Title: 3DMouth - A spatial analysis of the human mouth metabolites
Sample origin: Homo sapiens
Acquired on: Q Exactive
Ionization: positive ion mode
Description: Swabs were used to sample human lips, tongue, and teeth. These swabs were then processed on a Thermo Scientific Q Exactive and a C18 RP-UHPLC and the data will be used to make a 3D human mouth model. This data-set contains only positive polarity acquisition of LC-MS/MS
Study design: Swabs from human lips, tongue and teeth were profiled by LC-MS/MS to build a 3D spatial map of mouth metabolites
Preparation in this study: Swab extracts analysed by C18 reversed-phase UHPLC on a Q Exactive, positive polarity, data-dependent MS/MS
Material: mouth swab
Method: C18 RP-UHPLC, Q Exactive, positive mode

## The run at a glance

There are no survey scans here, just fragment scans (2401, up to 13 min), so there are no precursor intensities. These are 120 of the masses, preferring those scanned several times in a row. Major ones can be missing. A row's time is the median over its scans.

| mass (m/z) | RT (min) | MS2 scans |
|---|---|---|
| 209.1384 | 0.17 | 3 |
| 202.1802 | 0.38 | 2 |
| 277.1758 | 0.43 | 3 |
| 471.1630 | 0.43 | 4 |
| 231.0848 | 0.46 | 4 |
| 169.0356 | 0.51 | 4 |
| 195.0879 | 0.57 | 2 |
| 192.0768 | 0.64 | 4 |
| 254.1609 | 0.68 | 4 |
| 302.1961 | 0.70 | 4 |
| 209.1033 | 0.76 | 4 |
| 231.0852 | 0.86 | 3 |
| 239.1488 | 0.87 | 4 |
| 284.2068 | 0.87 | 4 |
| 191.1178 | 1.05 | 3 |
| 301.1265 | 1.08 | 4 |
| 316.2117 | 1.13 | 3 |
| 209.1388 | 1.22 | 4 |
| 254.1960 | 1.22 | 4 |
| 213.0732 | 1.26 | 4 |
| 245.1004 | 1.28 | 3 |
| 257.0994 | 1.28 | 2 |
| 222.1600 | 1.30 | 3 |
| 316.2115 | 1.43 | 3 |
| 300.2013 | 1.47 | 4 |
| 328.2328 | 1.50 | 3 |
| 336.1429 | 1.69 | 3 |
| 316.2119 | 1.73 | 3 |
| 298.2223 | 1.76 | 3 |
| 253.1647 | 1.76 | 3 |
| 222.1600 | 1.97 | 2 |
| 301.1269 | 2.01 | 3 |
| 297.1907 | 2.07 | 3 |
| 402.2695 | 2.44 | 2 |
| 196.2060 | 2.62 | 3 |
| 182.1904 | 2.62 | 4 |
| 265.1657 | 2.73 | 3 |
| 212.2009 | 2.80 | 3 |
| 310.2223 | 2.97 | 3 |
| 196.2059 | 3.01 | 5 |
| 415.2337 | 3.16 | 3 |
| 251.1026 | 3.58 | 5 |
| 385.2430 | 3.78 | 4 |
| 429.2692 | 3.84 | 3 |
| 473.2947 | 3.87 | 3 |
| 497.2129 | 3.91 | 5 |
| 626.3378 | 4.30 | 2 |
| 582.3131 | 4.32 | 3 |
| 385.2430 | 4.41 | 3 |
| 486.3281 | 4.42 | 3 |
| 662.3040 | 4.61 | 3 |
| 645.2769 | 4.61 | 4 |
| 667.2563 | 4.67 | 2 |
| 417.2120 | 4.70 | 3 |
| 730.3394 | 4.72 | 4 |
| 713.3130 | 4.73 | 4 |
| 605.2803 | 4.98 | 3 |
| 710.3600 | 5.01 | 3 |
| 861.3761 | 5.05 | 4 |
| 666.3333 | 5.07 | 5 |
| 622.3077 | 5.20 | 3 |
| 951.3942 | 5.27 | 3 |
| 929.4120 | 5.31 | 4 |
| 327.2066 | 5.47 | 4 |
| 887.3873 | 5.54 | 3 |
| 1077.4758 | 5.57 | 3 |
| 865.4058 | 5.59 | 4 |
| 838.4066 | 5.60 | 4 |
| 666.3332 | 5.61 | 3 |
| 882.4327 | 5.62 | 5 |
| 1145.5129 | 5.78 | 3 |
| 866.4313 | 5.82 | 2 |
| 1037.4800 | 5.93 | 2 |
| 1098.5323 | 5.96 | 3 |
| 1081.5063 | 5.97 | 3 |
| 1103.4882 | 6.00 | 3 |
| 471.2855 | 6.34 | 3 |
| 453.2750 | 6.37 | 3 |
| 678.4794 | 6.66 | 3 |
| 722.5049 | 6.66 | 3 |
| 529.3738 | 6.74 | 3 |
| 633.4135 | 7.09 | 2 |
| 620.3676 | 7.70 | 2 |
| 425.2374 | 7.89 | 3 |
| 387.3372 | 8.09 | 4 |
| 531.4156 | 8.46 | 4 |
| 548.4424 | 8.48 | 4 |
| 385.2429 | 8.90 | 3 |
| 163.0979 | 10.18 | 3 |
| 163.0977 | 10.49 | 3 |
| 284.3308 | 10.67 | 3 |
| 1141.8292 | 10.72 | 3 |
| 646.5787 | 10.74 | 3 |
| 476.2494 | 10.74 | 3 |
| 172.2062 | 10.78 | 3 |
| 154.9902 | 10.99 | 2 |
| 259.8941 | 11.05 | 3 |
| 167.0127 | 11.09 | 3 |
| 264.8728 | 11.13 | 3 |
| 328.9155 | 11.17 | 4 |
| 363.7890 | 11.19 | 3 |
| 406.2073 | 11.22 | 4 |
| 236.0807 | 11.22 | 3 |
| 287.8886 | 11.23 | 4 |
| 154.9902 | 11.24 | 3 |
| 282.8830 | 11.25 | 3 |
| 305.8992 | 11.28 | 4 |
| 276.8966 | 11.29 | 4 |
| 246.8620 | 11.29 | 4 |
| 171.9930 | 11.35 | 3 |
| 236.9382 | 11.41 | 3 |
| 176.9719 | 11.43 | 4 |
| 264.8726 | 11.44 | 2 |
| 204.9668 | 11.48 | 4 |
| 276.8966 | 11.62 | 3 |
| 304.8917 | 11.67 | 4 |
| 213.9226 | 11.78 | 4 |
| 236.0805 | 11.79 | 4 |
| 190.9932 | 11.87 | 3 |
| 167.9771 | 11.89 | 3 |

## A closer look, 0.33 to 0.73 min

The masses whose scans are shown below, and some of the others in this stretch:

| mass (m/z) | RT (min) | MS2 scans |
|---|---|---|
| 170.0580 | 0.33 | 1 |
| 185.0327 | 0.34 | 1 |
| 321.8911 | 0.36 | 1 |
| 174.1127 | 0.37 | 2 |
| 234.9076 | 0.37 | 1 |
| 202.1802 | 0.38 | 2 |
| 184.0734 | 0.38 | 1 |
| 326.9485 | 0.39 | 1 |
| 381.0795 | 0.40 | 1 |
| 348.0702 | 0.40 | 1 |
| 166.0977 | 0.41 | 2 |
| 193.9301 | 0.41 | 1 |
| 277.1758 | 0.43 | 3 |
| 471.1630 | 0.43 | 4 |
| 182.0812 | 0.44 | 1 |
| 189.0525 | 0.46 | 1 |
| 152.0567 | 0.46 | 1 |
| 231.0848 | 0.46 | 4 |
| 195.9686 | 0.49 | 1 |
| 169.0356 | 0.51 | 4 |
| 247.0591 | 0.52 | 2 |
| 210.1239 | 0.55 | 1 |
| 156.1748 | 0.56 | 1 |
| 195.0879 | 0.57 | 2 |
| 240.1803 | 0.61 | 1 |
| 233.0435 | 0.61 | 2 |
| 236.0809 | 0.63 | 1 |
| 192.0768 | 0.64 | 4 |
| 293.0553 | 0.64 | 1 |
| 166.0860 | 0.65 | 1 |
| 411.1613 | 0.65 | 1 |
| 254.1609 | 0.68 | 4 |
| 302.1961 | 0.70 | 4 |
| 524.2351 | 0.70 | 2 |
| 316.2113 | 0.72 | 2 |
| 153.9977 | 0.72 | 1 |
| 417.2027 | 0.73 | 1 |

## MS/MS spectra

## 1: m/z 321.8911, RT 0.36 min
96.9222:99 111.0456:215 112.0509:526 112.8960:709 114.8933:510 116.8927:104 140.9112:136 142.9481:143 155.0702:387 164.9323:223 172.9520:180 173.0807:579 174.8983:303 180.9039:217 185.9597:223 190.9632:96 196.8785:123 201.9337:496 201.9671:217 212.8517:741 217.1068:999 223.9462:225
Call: Likely inorganic or metal-containing ion. This scan alone may not settle the call. Confidence 0.55.

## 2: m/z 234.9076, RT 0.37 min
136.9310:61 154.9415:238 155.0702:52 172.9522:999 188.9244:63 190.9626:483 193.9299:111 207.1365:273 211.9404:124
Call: Likely iron adduct ion: FeC5H4O5Cl+. Confidence 0.70.

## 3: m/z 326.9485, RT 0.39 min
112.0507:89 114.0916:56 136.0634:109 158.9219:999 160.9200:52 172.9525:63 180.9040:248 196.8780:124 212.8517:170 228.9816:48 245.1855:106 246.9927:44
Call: Likely inorganic or metal-containing ion. Confidence 0.80.

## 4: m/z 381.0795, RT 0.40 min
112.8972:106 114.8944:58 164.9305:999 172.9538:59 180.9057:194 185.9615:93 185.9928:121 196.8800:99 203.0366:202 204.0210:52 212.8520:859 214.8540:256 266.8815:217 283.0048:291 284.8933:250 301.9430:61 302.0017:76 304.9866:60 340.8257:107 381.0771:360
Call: Likely inorganic or metal-containing ion. This scan alone may not settle the call. Confidence 0.61.

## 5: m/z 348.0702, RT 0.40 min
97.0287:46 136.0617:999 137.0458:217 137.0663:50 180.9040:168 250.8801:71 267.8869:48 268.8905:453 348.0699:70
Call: Likely inorganic or metal-containing ion. Confidence 0.80.

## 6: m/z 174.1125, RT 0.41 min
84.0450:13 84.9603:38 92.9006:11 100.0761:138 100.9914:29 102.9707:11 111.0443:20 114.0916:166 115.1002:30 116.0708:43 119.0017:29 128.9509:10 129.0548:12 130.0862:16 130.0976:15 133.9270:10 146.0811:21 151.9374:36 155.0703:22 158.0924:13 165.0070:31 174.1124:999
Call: C8H16NO3+; most likely C8H15NO3 as [M+H]+. No structure assigned. Confidence 0.88.
Annotated peaks: 84.0450 C4H6NO+ | 100.0761 C5H10NO+ | 111.0443 C6H7O2+ | 114.0916 C6H12NO+ | 116.0708 C5H10NO2+ | 129.0548 C6H9O3+ | 130.0862 C6H12NO2+ | 146.0811 C6H12NO3+ | 174.1124 precursor

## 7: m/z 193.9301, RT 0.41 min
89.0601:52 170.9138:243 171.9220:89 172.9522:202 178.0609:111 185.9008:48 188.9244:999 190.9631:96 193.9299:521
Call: Likely iron adduct ion: FeC3H5NO3Cl+. Confidence 0.96.

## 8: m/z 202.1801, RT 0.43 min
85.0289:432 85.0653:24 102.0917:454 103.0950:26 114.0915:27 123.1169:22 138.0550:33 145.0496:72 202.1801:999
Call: [M+H]+ of C11H23NO2; best candidate, uncertain: 4-Hydroxy-1-(2-hydroxyethyl)-2,2,6,6-tetramethylpiperidine, CC1(C)CC(O)CC(C)(C)N1CCO. Confidence 0.67.
Annotated peaks: 85.0289 C4H5O2+ | 85.0653 C5H9O+ | 102.0917 C5H12NO+ | 114.0915 C6H12NO+ | 123.1169 C9H15+ | 202.1801 precursor
Possible structures for C11H23NO2 [M+H]+ (probability): 4-Hydroxy-1-(2-hydroxyethyl)-2,2,6,6-tetramethylpiperidine, CC1(C)CC(O)CC(C)(C)N1CCO (0.67) | other (0.33)

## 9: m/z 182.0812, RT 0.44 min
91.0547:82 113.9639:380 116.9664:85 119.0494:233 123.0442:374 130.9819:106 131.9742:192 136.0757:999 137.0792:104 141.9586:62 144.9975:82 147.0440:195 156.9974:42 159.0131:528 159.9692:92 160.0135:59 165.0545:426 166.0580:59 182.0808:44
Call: Likely Tyrosine, NC(Cc1ccc(O)cc1)C(=O)O (C9H11NO3, [M+H]+). Confidence 0.84. Likely class: Carboxylic acids and derivatives.
Annotated peaks: 91.0547 C7H7+ benzyl/tropylium | 119.0494 C8H7O+ | 123.0442 C7H7O2+ | 136.0757 C8H10NO+ tyrosine immonium | 147.0440 C9H7O2+ | 165.0545 C9H9O3+ | 182.0808 precursor
Possible structures for C9H11NO3 [M+H]+ (probability): Tyrosine, NC(Cc1ccc(O)cc1)C(=O)O (0.84) | other (0.16)

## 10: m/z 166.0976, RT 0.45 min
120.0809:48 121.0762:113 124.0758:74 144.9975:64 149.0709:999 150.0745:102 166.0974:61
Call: C8H12N3O+; most likely C8H11N3O as [M+H]+. No structure assigned. Confidence 0.83.
Annotated peaks: 121.0762 C7H9N2+ | 124.0758 C7H10NO+ | 149.0709 C8H9N2O+ | 166.0974 precursor
Possible structures for C8H11N3O [M+H]+ (probability): (3-amino-4-methylphenyl)urea, Cc1ccc(NC(N)=O)cc1N (0.25) | (5-amino-2-methylphenyl)urea, Cc1ccc(N)cc1NC(N)=O (0.11) | (3-amino-2-methylphenyl)urea, Cc1c(N)cccc1NC(N)=O (0.03) | other (0.61)

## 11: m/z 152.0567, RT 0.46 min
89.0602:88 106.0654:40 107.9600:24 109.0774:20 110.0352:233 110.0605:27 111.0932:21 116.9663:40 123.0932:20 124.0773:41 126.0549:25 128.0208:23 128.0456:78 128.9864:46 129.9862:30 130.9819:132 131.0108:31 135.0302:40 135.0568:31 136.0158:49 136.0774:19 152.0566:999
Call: Composition C5H6N5O+; not identified further.

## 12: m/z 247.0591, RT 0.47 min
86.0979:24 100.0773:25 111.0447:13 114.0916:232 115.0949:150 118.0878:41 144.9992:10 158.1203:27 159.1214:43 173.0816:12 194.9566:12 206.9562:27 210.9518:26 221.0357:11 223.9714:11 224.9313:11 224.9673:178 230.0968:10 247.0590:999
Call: Ion formula probably C9H12KN4O2+. Another ion of the same compound would help confirm this.

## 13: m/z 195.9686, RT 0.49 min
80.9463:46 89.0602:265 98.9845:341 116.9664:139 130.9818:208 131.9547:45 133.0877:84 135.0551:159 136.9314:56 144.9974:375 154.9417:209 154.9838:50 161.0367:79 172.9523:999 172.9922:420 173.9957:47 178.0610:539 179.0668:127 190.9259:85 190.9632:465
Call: Likely inorganic or metal-containing ion. This scan alone may not settle the call. Confidence 0.78.

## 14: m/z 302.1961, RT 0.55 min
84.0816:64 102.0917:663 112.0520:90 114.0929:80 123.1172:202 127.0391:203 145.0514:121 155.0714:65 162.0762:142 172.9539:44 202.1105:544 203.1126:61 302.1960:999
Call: [M+H]+ of C15H27NO5; best candidate, uncertain: CC1(C)CC(O)CC(C)(C)N1CCOC(=O)CCC(=O)O. Confidence 0.50.
Annotated peaks: 84.0816 C5H10N+ | 102.0917 C5H12NO+ | 114.0929 C6H12NO+ | 123.1172 C9H15+ | 127.0391 C6H7O3+ | 145.0514 C6H9O4+ | 162.0762 C6H12NO4+ | 302.1960 precursor
Possible structures for C15H27NO5 [M+H]+ (probability): CC1(C)CC(O)CC(C)(C)N1CCOC(=O)CCC(=O)O (0.50) | other (0.50)

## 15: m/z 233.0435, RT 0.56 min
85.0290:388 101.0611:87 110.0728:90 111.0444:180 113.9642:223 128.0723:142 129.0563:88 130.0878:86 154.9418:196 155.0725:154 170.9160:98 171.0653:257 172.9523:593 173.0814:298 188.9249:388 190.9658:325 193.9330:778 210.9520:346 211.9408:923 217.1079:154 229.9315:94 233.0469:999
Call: Ion formula probably C8H10KN4O2+. Another ion of the same compound would help confirm this. Some main peaks are unassigned, so the spectrum may be mixed.

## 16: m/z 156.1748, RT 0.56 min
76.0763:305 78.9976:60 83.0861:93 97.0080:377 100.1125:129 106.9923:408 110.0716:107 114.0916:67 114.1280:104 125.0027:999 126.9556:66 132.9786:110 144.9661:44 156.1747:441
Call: Composition C10H22N+; not identified further. Some main peaks are unassigned, so the spectrum may be mixed.

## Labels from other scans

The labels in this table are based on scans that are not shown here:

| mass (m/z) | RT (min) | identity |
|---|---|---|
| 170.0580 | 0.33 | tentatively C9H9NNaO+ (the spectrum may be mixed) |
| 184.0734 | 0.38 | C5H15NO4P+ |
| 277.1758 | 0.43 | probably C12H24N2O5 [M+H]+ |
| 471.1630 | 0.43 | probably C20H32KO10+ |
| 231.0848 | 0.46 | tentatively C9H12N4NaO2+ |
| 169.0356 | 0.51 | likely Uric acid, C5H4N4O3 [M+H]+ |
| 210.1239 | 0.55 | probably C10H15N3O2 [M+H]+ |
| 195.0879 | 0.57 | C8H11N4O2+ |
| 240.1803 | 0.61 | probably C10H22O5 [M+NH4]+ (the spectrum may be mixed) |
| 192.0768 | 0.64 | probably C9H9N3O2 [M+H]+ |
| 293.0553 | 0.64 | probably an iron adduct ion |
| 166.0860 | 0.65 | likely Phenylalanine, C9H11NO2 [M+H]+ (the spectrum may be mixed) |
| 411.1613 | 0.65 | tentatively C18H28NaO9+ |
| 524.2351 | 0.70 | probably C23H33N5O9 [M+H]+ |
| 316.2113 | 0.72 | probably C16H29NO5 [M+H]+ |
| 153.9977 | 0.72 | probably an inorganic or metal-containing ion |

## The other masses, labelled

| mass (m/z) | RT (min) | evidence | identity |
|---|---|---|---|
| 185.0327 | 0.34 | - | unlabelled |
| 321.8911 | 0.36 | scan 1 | probably an inorganic or metal-containing ion |
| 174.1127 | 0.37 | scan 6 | probably C8H15NO3 [M+H]+ |
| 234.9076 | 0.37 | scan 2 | probably an iron adduct ion |
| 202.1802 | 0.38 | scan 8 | tentatively 4-Hydroxy-1-(2-hydroxyethyl)-2,2,6,6-tetramethylpiperidine, C11H23NO2 [M+H]+, usually a lab contaminant |
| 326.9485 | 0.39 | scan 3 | probably an inorganic or metal-containing ion |
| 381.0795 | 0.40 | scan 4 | probably an inorganic or metal-containing ion |
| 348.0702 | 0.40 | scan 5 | probably an inorganic or metal-containing ion |
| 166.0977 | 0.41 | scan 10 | probably C8H11N3O [M+H]+ |
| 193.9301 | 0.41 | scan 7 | probably an iron adduct ion |
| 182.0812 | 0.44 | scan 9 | likely Tyrosine, C9H11NO3 [M+H]+ |
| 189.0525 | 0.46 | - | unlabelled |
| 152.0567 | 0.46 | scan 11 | probably C5H6N5O+ |
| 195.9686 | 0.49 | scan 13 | probably an inorganic or metal-containing ion |
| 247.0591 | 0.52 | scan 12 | tentatively C9H12KN4O2+ |
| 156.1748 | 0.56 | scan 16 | probably C10H22N+ (the spectrum may be mixed) |
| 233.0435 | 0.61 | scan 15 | tentatively C8H10KN4O2+ (the spectrum may be mixed) |
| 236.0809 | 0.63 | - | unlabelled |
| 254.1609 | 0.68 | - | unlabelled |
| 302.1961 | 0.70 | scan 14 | tentatively CC1(C)CC(O)CC(C)(C)N1CCOC(=O)CCC(=O)O, C15H27NO5 [M+H]+, usually a lab contaminant |
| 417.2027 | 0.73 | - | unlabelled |